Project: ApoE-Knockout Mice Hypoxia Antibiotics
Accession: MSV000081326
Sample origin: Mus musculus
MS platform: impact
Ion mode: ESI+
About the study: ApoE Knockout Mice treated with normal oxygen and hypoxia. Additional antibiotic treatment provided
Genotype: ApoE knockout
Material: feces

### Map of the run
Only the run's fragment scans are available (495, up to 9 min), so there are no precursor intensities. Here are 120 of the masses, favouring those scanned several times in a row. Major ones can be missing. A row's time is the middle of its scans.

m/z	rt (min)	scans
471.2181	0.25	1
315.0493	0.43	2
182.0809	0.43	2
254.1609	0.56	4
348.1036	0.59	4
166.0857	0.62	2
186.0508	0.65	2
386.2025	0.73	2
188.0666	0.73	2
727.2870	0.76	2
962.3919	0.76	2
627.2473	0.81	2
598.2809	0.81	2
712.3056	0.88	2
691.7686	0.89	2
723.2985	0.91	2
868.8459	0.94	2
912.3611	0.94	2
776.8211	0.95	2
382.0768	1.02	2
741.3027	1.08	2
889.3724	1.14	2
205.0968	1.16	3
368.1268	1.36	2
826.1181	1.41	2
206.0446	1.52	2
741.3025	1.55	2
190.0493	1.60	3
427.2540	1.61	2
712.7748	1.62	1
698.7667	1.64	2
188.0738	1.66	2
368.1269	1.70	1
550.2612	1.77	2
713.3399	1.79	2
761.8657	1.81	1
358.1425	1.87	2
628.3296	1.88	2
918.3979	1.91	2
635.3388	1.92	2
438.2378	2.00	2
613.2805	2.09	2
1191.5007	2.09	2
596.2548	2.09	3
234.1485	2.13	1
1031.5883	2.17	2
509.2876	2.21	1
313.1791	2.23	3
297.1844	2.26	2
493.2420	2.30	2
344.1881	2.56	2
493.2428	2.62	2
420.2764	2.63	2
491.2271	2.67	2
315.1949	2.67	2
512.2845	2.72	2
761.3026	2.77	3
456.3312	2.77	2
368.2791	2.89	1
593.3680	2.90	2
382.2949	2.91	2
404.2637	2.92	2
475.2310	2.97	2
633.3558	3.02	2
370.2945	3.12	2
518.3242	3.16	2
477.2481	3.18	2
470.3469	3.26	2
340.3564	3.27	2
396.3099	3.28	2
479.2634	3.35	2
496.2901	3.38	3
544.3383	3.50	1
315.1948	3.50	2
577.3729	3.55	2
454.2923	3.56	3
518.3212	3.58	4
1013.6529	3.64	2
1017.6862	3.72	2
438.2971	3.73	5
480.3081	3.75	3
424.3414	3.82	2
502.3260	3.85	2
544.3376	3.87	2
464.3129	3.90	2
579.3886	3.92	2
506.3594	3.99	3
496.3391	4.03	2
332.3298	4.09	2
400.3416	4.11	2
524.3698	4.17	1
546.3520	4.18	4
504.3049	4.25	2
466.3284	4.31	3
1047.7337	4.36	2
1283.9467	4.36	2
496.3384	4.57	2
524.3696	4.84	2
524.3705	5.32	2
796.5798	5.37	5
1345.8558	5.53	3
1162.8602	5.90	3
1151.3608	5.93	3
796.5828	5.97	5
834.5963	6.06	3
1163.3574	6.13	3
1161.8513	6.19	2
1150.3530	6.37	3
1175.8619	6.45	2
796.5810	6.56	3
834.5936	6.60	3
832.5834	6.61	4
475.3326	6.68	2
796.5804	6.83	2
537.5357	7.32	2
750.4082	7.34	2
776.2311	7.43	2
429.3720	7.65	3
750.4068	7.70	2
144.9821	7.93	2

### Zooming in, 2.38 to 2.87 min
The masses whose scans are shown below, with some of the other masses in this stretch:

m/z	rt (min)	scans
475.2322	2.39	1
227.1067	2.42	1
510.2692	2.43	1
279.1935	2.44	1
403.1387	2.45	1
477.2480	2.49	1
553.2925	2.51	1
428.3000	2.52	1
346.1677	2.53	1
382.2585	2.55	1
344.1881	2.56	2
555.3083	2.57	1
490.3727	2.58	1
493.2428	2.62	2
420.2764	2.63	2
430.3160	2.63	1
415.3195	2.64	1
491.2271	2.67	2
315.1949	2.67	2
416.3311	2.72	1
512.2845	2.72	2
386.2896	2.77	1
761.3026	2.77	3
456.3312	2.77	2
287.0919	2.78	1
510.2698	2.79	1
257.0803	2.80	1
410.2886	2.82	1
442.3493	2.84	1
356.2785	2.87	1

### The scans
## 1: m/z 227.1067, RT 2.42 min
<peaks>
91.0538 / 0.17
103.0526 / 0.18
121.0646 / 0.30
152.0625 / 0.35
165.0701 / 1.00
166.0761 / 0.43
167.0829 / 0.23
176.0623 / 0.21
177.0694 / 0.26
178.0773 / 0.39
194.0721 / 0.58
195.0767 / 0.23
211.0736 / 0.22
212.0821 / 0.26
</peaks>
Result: Ion formula C15H15O2+; adduct and structure open. Likely class: Stilbenes. Possibly formed in the source.
Peaks:
  91.0538 = C7H7+
  121.0646 = C8H9O+
  165.0701 = C13H9+ (loss of C2H6O2)
  176.0623 = C14H8+•
  177.0694 = C14H9+
  178.0773 = C14H10+•
  194.0721 = C14H10O+•
  211.0736 = C14H11O2+ (loss of CH4)
  212.0821 = C14H12O2+•

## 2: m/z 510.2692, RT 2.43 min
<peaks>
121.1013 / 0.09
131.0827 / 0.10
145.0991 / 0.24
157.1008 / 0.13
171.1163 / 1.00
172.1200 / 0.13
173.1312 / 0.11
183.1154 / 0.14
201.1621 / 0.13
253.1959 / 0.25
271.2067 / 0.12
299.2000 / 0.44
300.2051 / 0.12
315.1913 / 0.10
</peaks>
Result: Likely formula C26H36O9 ([M+NH4]+, ion C26H40NO9+).
Peaks:
  121.1013 = C9H13+
  157.1008 = C12H13+
  171.1163 = C13H15+
  173.1312 = C13H17+
  183.1154 = C14H15+
  201.1621 = C15H21+
  299.2000 = C20H27O2+

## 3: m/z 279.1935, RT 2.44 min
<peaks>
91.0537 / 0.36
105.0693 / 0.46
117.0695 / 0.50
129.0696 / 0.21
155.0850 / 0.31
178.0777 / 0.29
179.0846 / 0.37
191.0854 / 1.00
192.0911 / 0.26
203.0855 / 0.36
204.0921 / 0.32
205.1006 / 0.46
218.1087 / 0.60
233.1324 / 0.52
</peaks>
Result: Fragments with one fitting formula: 117.0695 C9H9+, 105.0693 C8H9+, 91.0537 C7H7+. Commonly read as 91.0537 (benzyl or tropylium), though other structures fit. No confident formula. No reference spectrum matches.

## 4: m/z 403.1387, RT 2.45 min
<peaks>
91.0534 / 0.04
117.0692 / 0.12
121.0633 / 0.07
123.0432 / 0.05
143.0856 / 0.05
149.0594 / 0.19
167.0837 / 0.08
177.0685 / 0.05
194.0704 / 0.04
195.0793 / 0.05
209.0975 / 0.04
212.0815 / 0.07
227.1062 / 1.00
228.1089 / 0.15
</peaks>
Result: Likely formula C21H22O8 ([M+H]+, ion C21H23O8+).
Peaks:
  91.0534 = C7H7+
  117.0692 = C9H9+
  121.0633 = C8H9O+
  123.0432 = C7H7O2+
  143.0856 = C11H11+
  149.0594 = C9H9O2+
  177.0685 = C14H9+
  195.0793 = C14H11O+
  227.1062 = C15H15O2+
Structure candidates for C21H22O8 [M+H]+, most likely first:
  0.15 COc1cc(C=Cc2ccccc2)cc(OC2OC(C(=O)O)C(O)C(O)C2O)c1 (in silico)
  0.85 none of these

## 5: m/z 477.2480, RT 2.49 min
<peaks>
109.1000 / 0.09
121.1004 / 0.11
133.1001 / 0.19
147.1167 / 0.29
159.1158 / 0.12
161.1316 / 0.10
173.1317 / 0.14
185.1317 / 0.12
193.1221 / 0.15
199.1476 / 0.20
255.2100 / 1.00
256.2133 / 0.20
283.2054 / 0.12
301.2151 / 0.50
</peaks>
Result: Ion formula C26H37O8+; adduct and structure open.
Peaks:
  109.1000 = C8H13+
  121.1004 = C9H13+
  133.1001 = C10H13+
  147.1167 = C11H15+
  159.1158 = C12H15+
  161.1316 = C12H17+
  173.1317 = C13H17+
  185.1317 = C14H17+
  193.1221 = C12H17O2+
  199.1476 = C15H19+
  255.2100 = C19H27+
  283.2054 = C20H27O+
  301.2151 = C20H29O2+

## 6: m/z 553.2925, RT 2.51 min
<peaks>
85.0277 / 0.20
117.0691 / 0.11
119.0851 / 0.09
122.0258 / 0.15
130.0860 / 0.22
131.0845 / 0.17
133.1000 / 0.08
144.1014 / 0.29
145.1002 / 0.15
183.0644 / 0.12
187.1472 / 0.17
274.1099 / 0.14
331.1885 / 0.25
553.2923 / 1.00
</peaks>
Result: Fragments with one fitting formula: 145.1002 C11H13+, 133.1000 C10H13+, 131.0845 C10H11+, 130.0860 C6H12NO2+, 119.0851 C9H11+, 117.0691 C9H9+, 85.0277 C4H5O2+. No confident formula. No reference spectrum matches.

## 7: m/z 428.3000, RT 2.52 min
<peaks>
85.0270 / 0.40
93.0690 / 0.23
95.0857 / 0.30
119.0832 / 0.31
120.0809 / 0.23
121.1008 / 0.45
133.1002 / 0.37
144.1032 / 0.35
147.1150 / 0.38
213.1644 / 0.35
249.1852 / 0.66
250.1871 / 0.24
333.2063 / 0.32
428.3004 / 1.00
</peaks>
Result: Tentatively the lipid CAR 16:2;O2 (C23H41NO6, [M+H]+).

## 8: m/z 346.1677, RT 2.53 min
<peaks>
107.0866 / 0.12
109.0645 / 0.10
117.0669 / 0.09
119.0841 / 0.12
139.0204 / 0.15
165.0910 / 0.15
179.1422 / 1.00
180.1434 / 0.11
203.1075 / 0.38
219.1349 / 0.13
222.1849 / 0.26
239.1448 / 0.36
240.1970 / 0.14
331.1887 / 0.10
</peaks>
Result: Likely formula C16H27NO5S ([M+H]+, ion C16H28NO5S+).
Peaks:
  109.0645 = C7H9O+
  119.0841 = C9H11+
  139.0204 = C7H7OS+
  165.0910 = C10H13O2+
  179.1422 = C12H19O+
  222.1849 = C14H24NO+
  239.1448 = C14H23OS+
Structure candidates, most likely first:
  0.09 CCCCCc1oc(CCC(=O)NCCS(=O)(=O)O)c(C)c1C as [M+H]+ (in silico)
  0.03 COC(=O)C(C)CSC1C(C)CC2CCC3OC(=O)C1C23O as [M+NH4]+
  0.88 none of these

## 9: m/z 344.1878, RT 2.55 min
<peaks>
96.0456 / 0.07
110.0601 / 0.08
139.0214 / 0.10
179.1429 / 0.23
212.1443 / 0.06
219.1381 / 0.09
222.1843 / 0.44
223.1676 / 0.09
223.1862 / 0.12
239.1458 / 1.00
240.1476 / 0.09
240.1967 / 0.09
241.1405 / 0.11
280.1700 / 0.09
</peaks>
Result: Tentative composition C17H30NO4S+.
Peaks:
  110.0601 = C6H8NO+
  139.0214 = C7H7OS+
  179.1429 = C12H19O+
  219.1381 = C14H19O2+
  222.1843 = C14H24NO+
  223.1676 = C14H23O2+
  239.1458 = C14H23OS+
  280.1700 = C16H26NOS+ (loss of CH2O2 + H2O)

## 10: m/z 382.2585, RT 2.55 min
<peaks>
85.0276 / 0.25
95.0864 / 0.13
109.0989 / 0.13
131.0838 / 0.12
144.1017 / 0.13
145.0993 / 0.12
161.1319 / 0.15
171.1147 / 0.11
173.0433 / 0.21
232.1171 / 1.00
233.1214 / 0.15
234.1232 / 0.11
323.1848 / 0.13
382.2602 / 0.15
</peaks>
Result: Tentative composition C21H36NO5+.
Peaks:
  85.0276 = C4H5O2+
  161.1319 = C12H17+
  173.0433 = C7H9O5+
  232.1171 = C10H18NO5+
  323.1848 = C18H27O5+ (loss of C3H9N)
  382.2602 = C21H36NO5+ (precursor)

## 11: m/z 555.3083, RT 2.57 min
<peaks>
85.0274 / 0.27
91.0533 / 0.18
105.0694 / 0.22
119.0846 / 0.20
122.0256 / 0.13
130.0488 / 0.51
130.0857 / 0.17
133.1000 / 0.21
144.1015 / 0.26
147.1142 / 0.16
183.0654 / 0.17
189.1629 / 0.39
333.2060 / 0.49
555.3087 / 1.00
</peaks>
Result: Tentative composition C28H47N2O7S+. A better scan would help confirm this.
Peaks:
  85.0274 = C4H5O2+
  91.0533 = C7H7+
  105.0694 = C8H9+
  119.0846 = C9H11+
  122.0256 = C3H8NO2S+
  130.0488 = C5H8NO3+
  130.0857 = C6H12NO2+
  133.1000 = C10H13+
  144.1015 = C7H14NO2+
  183.0654 = C9H11O4+
  189.1629 = C14H21+
  555.3087 = C28H47N2O7S+ (precursor)

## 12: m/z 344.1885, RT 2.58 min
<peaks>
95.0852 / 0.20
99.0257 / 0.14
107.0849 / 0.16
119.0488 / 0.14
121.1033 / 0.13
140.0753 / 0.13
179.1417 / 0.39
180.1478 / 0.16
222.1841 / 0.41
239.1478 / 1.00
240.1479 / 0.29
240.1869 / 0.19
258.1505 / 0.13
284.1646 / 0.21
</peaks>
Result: Tentative composition C17H30NO4S+. A better scan would help confirm this.

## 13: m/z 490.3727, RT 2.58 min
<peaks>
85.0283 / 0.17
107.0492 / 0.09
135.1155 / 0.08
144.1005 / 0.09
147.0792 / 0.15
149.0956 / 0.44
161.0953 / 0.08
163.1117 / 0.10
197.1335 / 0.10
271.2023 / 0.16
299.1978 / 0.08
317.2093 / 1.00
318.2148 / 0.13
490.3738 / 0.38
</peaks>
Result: Tentative composition C26H52NO7+. A better scan would help confirm this. Some main peaks are unassigned, so the spectrum may be mixed.

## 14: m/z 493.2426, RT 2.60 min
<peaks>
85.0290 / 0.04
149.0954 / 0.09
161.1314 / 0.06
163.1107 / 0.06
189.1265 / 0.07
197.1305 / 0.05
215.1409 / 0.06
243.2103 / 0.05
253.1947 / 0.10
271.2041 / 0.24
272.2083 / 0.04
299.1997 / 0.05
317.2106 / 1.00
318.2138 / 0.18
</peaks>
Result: Tentative composition C26H37O9+. A better scan would help confirm this.
Peaks:
  85.0290 = C4H5O2+
  149.0954 = C10H13O+
  161.1314 = C12H17+
  163.1107 = C11H15O+
  189.1265 = C13H17O+
  197.1305 = C15H17+
  215.1409 = C15H19O+
  243.2103 = C18H27+
  253.1947 = C19H25+
  271.2041 = C19H27O+
  299.1997 = C20H27O2+
  317.2106 = C20H29O3+

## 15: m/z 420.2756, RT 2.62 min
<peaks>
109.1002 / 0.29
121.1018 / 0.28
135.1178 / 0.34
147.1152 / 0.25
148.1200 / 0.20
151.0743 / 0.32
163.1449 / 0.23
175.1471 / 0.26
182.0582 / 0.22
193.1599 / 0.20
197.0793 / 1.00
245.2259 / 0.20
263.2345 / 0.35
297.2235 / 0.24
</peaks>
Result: Tentative composition C24H38NO5+.

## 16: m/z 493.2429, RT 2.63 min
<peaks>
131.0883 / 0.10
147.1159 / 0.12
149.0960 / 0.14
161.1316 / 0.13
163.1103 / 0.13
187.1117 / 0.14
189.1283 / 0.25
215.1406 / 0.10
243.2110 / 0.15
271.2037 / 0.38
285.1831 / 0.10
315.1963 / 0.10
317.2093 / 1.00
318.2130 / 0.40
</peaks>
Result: Likely formula C26H36O9 ([M+H]+, ion C26H37O9+).
Peaks:
  147.1159 = C11H15+
  149.0960 = C10H13O+
  161.1316 = C12H17+
  163.1103 = C11H15O+
  187.1117 = C13H15O+
  243.2110 = C18H27+
  271.2037 = C19H27O+
  285.1831 = C19H25O2+
  317.2093 = C20H29O3+

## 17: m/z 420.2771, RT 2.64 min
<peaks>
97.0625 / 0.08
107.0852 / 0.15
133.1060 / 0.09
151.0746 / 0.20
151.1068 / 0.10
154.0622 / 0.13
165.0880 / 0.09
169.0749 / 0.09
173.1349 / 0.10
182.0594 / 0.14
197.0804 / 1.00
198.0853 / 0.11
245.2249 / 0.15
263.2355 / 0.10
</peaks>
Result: Fragments with one fitting formula: 151.1068 C5H15N2O3+, 107.0852 C8H11+. No confident formula. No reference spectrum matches.

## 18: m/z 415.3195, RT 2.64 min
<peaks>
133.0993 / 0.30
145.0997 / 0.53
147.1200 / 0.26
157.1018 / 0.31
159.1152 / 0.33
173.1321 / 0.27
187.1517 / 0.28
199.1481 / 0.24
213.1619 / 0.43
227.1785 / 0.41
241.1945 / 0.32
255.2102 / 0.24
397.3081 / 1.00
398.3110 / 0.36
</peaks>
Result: Ion formula C27H43O3+; adduct and structure open.
Peaks:
  145.0997 = C11H13+
  159.1152 = C12H15+
  173.1321 = C13H17+
  199.1481 = C15H19+
  213.1619 = C16H21+
  227.1785 = C17H23+
  241.1945 = C18H25+
  255.2102 = C19H27+
  397.3081 = C27H41O2+ (loss of H2O)

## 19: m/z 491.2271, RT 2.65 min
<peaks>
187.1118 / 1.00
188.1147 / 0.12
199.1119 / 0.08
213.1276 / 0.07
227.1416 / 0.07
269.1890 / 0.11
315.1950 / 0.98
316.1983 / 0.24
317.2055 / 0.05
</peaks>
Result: Likely formula C26H34O9 ([M+H]+, ion C26H35O9+).
Peaks:
  187.1118 = C13H15O+
  199.1119 = C14H15O+
  213.1276 = C15H17O+
  227.1416 = C16H19O+
  269.1890 = C19H25O+
  315.1950 = C20H27O3+
Structure candidates for C26H34O9 [M+H]+, most likely first:
  0.19 CC(C)c1ccc2c(c1)C(=O)CC1C(C)(C(=O)OC3OC(C(=O)O)C(O)C(O)C3O)CCCC21C (in silico)
  0.81 none of these

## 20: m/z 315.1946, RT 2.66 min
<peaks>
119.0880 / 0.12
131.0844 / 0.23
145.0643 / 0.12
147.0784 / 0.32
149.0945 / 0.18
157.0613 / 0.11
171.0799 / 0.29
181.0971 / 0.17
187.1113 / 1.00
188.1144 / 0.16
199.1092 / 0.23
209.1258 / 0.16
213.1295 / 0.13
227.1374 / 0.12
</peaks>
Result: Ion formula C20H27O3+; adduct and structure open.
Peaks:
  131.0844 = C10H11+
  145.0643 = C10H9O+
  149.0945 = C10H13O+
  171.0799 = C12H11O+
  187.1113 = C13H15O+
Structure candidates for C20H26O3 [M+H]+, most likely first:
  0.11 CC(C)c1ccc2c(c1)C(=O)CC1C(C)(C(=O)O)CCCC21C
  0.89 none of these

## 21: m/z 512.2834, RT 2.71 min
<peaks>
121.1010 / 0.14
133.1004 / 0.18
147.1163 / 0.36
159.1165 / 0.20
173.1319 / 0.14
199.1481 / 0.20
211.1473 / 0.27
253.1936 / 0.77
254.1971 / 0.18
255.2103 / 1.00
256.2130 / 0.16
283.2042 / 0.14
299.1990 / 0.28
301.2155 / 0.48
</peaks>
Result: Tentative composition C26H42NO9+.
Peaks:
  121.1010 = C9H13+
  133.1004 = C10H13+
  147.1163 = C11H15+
  159.1165 = C12H15+
  173.1319 = C13H17+
  199.1481 = C15H19+
  211.1473 = C16H19+
  253.1936 = C19H25+
  255.2103 = C19H27+
  283.2042 = C20H27O+
  299.1990 = C20H27O2+
  301.2155 = C20H29O2+

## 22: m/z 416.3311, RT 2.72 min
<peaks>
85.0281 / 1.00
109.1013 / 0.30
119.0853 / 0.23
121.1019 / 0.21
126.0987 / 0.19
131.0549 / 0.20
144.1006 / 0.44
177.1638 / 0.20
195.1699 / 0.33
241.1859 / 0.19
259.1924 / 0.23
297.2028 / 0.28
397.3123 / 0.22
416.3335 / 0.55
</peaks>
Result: Fragments with one fitting formula: 119.0853 C9H11+, 109.1013 C8H13+, 85.0281 C4H5O2+. No confident formula. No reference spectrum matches.

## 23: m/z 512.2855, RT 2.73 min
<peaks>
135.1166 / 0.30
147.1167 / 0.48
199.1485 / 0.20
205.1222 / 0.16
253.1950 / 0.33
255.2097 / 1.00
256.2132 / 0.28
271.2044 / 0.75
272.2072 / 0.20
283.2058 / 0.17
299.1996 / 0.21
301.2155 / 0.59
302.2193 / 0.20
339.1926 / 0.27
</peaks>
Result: Tentative composition C26H42NO9+.
Peaks:
  135.1166 = C10H15+
  147.1167 = C11H15+
  199.1485 = C15H19+
  205.1222 = C13H17O2+
  253.1950 = C19H25+
  255.2097 = C19H27+
  271.2044 = C19H27O+
  283.2058 = C20H27O+
  299.1996 = C20H27O2+
  301.2155 = C20H29O2+

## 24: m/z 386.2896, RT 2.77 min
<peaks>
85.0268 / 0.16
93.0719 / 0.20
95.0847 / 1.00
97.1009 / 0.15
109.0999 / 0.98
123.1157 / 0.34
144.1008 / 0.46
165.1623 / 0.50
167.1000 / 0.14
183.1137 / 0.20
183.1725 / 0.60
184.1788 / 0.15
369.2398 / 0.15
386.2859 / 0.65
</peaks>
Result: Ion formula C21H40NO5+; adduct and structure open.
Peaks:
  95.0847 = C7H11+
  97.1009 = C7H13+
  109.0999 = C8H13+
  123.1157 = C9H15+
  144.1008 = C7H14NO2+
  165.1623 = C12H21+
  183.1725 = C12H23O+
  386.2859 = C21H40NO5+ (precursor)

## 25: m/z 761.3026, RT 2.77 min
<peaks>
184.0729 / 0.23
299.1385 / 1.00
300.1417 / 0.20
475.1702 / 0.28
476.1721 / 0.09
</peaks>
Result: [M+H]+ of C39H44N4O12; a weak lead is Bilirubin glucuronide, C=CC1=C(C)C(=Cc2[nH]c(Cc3[nH]c(C=C4NC(=O)C(C)=C4C=C)c(C)c3CCC(=O)O)c(CCC(=O)OC3OC(C(=O)O)C(O)C(O)C3O)c2C)NC1=O or something close to it.
Peaks:
  299.1385 = C17H19N2O3+
Structure candidates for C39H44N4O12 [M+H]+, most likely first:
  0.23 Bilirubin glucuronide, C=CC1=C(C)C(=Cc2[nH]c(Cc3[nH]c(C=C4NC(=O)C(C)=C4C=C)c(C)c3CCC(=O)O)c(CCC(=O)OC3OC(C(=O)O)C(O)C(O)C3O)c2C)NC1=O
  0.21 mono(glucosyluronic acid)bilirubin, C=CC1=C(C)C(=Cc2[nH]c(Cc3[nH]c(C=C4NC(=O)C(C)=C4C=C)c(C)c3CCC(=O)OC3OC(C(=O)O)C(O)C(O)C3O)c(CCC(=O)O)c2C)NC1=O
  0.03 C=CC1=C(C)C(=Cc2[nH]c(Cc3[nH]c(C=C4NC(=O)C(C)=C4C=C)c(C)c3CCC(=O)O)c(CCC(=O)OC3C(O)C(O)OC(C(=O)O)C3O)c2C)NC1=O
  0.03 C=CC1=C(C)C(=Cc2[nH]c(Cc3[nH]c(C=C4NC(=O)C(C)=C4C=C)c(C)c3CCC(=O)O)c(CCC(=O)OC3C(O)OC(C(=O)O)C(O)C3O)c2C)NC1=O
  0.50 none of these

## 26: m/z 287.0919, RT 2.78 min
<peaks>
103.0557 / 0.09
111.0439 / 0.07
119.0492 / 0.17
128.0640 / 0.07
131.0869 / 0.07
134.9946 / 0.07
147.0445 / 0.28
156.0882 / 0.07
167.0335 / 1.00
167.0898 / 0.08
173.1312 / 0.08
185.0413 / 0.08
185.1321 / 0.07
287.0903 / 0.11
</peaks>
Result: [M+H]+ of C16H14O5; a weak lead is Sakuranetin, COc1cc(O)c2c(c1)OC(c1ccc(O)cc1)CC2=O or something close to it.
Peaks:
  111.0439 = C6H7O2+
  119.0492 = C8H7O+
  167.0335 = C8H7O4+
  287.0903 = C16H15O5+ (precursor)
Structure candidates for C16H14O5 [M+H]+, most likely first:
  0.26 Sakuranetin, COc1cc(O)c2c(c1)OC(c1ccc(O)cc1)CC2=O
  0.12 Helichrysetin, COc1cc(O)cc(O)c1C(=O)C=Cc1ccc(O)cc1
  0.04 Poriol, Cc1c(O)cc2c(c1O)C(=O)CC(c1ccc(O)cc1)O2
  0.03 COc1cc(O)c2c(c1)C(=O)CC(c1ccc(O)cc1)O2
  0.55 none of these

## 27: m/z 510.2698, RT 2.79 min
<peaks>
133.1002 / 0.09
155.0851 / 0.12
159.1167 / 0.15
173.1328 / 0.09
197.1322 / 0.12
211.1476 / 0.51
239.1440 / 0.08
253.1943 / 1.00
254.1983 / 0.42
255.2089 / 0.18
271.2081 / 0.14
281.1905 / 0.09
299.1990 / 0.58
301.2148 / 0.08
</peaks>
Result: Tentative composition C26H40NO9+. A better scan would help confirm this.
Peaks:
  133.1002 = C10H13+
  155.0851 = C12H11+
  159.1167 = C12H15+
  173.1328 = C13H17+
  197.1322 = C15H17+
  211.1476 = C16H19+
  253.1943 = C19H25+
  255.2089 = C19H27+
  281.1905 = C20H25O+
  299.1990 = C20H27O2+
  301.2148 = C20H29O2+

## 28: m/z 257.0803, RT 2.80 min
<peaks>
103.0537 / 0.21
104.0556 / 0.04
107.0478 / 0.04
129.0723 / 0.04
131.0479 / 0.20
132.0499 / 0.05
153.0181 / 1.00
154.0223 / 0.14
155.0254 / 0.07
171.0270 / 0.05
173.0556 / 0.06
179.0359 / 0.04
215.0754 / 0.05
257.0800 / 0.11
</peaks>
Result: [M+H]+ of C15H12O4; a weak lead is Pinocembrin, O=C1CC(c2ccccc2)Oc2cc(O)cc(O)c21 or something close to it. A better scan would help confirm this.
Peaks:
  103.0537 = C8H7+
  107.0478 = C7H7O+
  131.0479 = C9H7O+
  153.0181 = C7H5O4+
  257.0800 = C15H13O4+ (precursor)
Structure candidates for C15H12O4 [M+H]+, most likely first:
  0.25 Pinocembrin, O=C1CC(c2ccccc2)Oc2cc(O)cc(O)c21
  0.09 Pinocembrin chalcone, O=C(C=Cc1ccccc1)c1c(O)cc(O)cc1O
  0.66 none of these

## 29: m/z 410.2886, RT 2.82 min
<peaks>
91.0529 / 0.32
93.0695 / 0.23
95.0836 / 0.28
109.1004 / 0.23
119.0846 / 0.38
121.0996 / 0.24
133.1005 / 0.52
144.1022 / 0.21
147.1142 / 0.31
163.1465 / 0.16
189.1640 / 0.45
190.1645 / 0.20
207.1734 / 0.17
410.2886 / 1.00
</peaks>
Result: Likely formula C23H39NO5 ([M+H]+, ion C23H40NO5+).
Peaks:
  91.0529 = C7H7+
  93.0695 = C7H9+
  109.1004 = C8H13+
  119.0846 = C9H11+
  121.0996 = C9H13+
  133.1005 = C10H13+
  144.1022 = C7H14NO2+
  163.1465 = C12H19+
  189.1640 = C14H21+
  207.1734 = C14H23O+
  410.2886 = C23H40NO5+ (precursor)

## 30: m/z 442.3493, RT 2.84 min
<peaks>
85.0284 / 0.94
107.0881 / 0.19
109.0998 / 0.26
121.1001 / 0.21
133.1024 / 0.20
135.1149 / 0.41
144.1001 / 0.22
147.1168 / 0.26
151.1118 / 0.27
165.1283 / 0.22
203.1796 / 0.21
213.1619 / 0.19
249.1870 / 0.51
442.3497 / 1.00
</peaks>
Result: Tentative composition C25H48NO5+. A better scan would help confirm this.

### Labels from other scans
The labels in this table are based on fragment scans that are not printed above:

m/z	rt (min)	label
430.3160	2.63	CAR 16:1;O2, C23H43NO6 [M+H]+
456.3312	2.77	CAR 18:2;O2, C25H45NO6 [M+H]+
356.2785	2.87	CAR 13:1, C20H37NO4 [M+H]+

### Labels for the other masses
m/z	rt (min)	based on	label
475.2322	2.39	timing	probably [M+H-H2O]+ of the molecule that gives 510.2692 (C26H36O9)
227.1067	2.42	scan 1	C15H15O2+
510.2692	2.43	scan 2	probably C26H36O9 [M+NH4]+
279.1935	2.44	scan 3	unknown
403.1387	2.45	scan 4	probably C21H22O8 [M+H]+
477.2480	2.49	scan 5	C26H37O8+
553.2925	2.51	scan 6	unknown
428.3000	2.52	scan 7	tentatively CAR 16:2;O2, C23H41NO6 [M+H]+
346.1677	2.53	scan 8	probably C16H27NO5S [M+H]+
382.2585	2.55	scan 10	tentatively C21H36NO5+
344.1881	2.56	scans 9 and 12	tentatively C17H30NO4S+
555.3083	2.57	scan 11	tentatively C28H47N2O7S+
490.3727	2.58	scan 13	tentatively C26H52NO7+ (the spectrum may be mixed)
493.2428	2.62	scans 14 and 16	probably C26H36O9 [M+H]+
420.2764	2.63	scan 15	tentatively C24H38NO5+
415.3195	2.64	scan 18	C27H43O3+
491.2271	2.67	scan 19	probably C26H34O9 [M+H]+
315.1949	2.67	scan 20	C20H27O3+
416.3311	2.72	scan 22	unknown
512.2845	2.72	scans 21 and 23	tentatively C26H42NO9+
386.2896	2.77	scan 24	C21H40NO5+
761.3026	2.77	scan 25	tentatively Bilirubin glucuronide or an isomer, C39H44N4O12 [M+H]+
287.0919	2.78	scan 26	tentatively Sakuranetin or an isomer, C16H14O5 [M+H]+
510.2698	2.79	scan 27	tentatively C26H40NO9+
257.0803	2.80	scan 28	tentatively Pinocembrin or an isomer, C15H12O4 [M+H]+
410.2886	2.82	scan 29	probably C23H39NO5 [M+H]+
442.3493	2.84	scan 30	tentatively C25H48NO5+

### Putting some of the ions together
- At 2.43 min, 2 masses probably come from one molecule, C26H36O9: 510.2692 [M+NH4]+ and 475.2322 [M+H-H2O]+.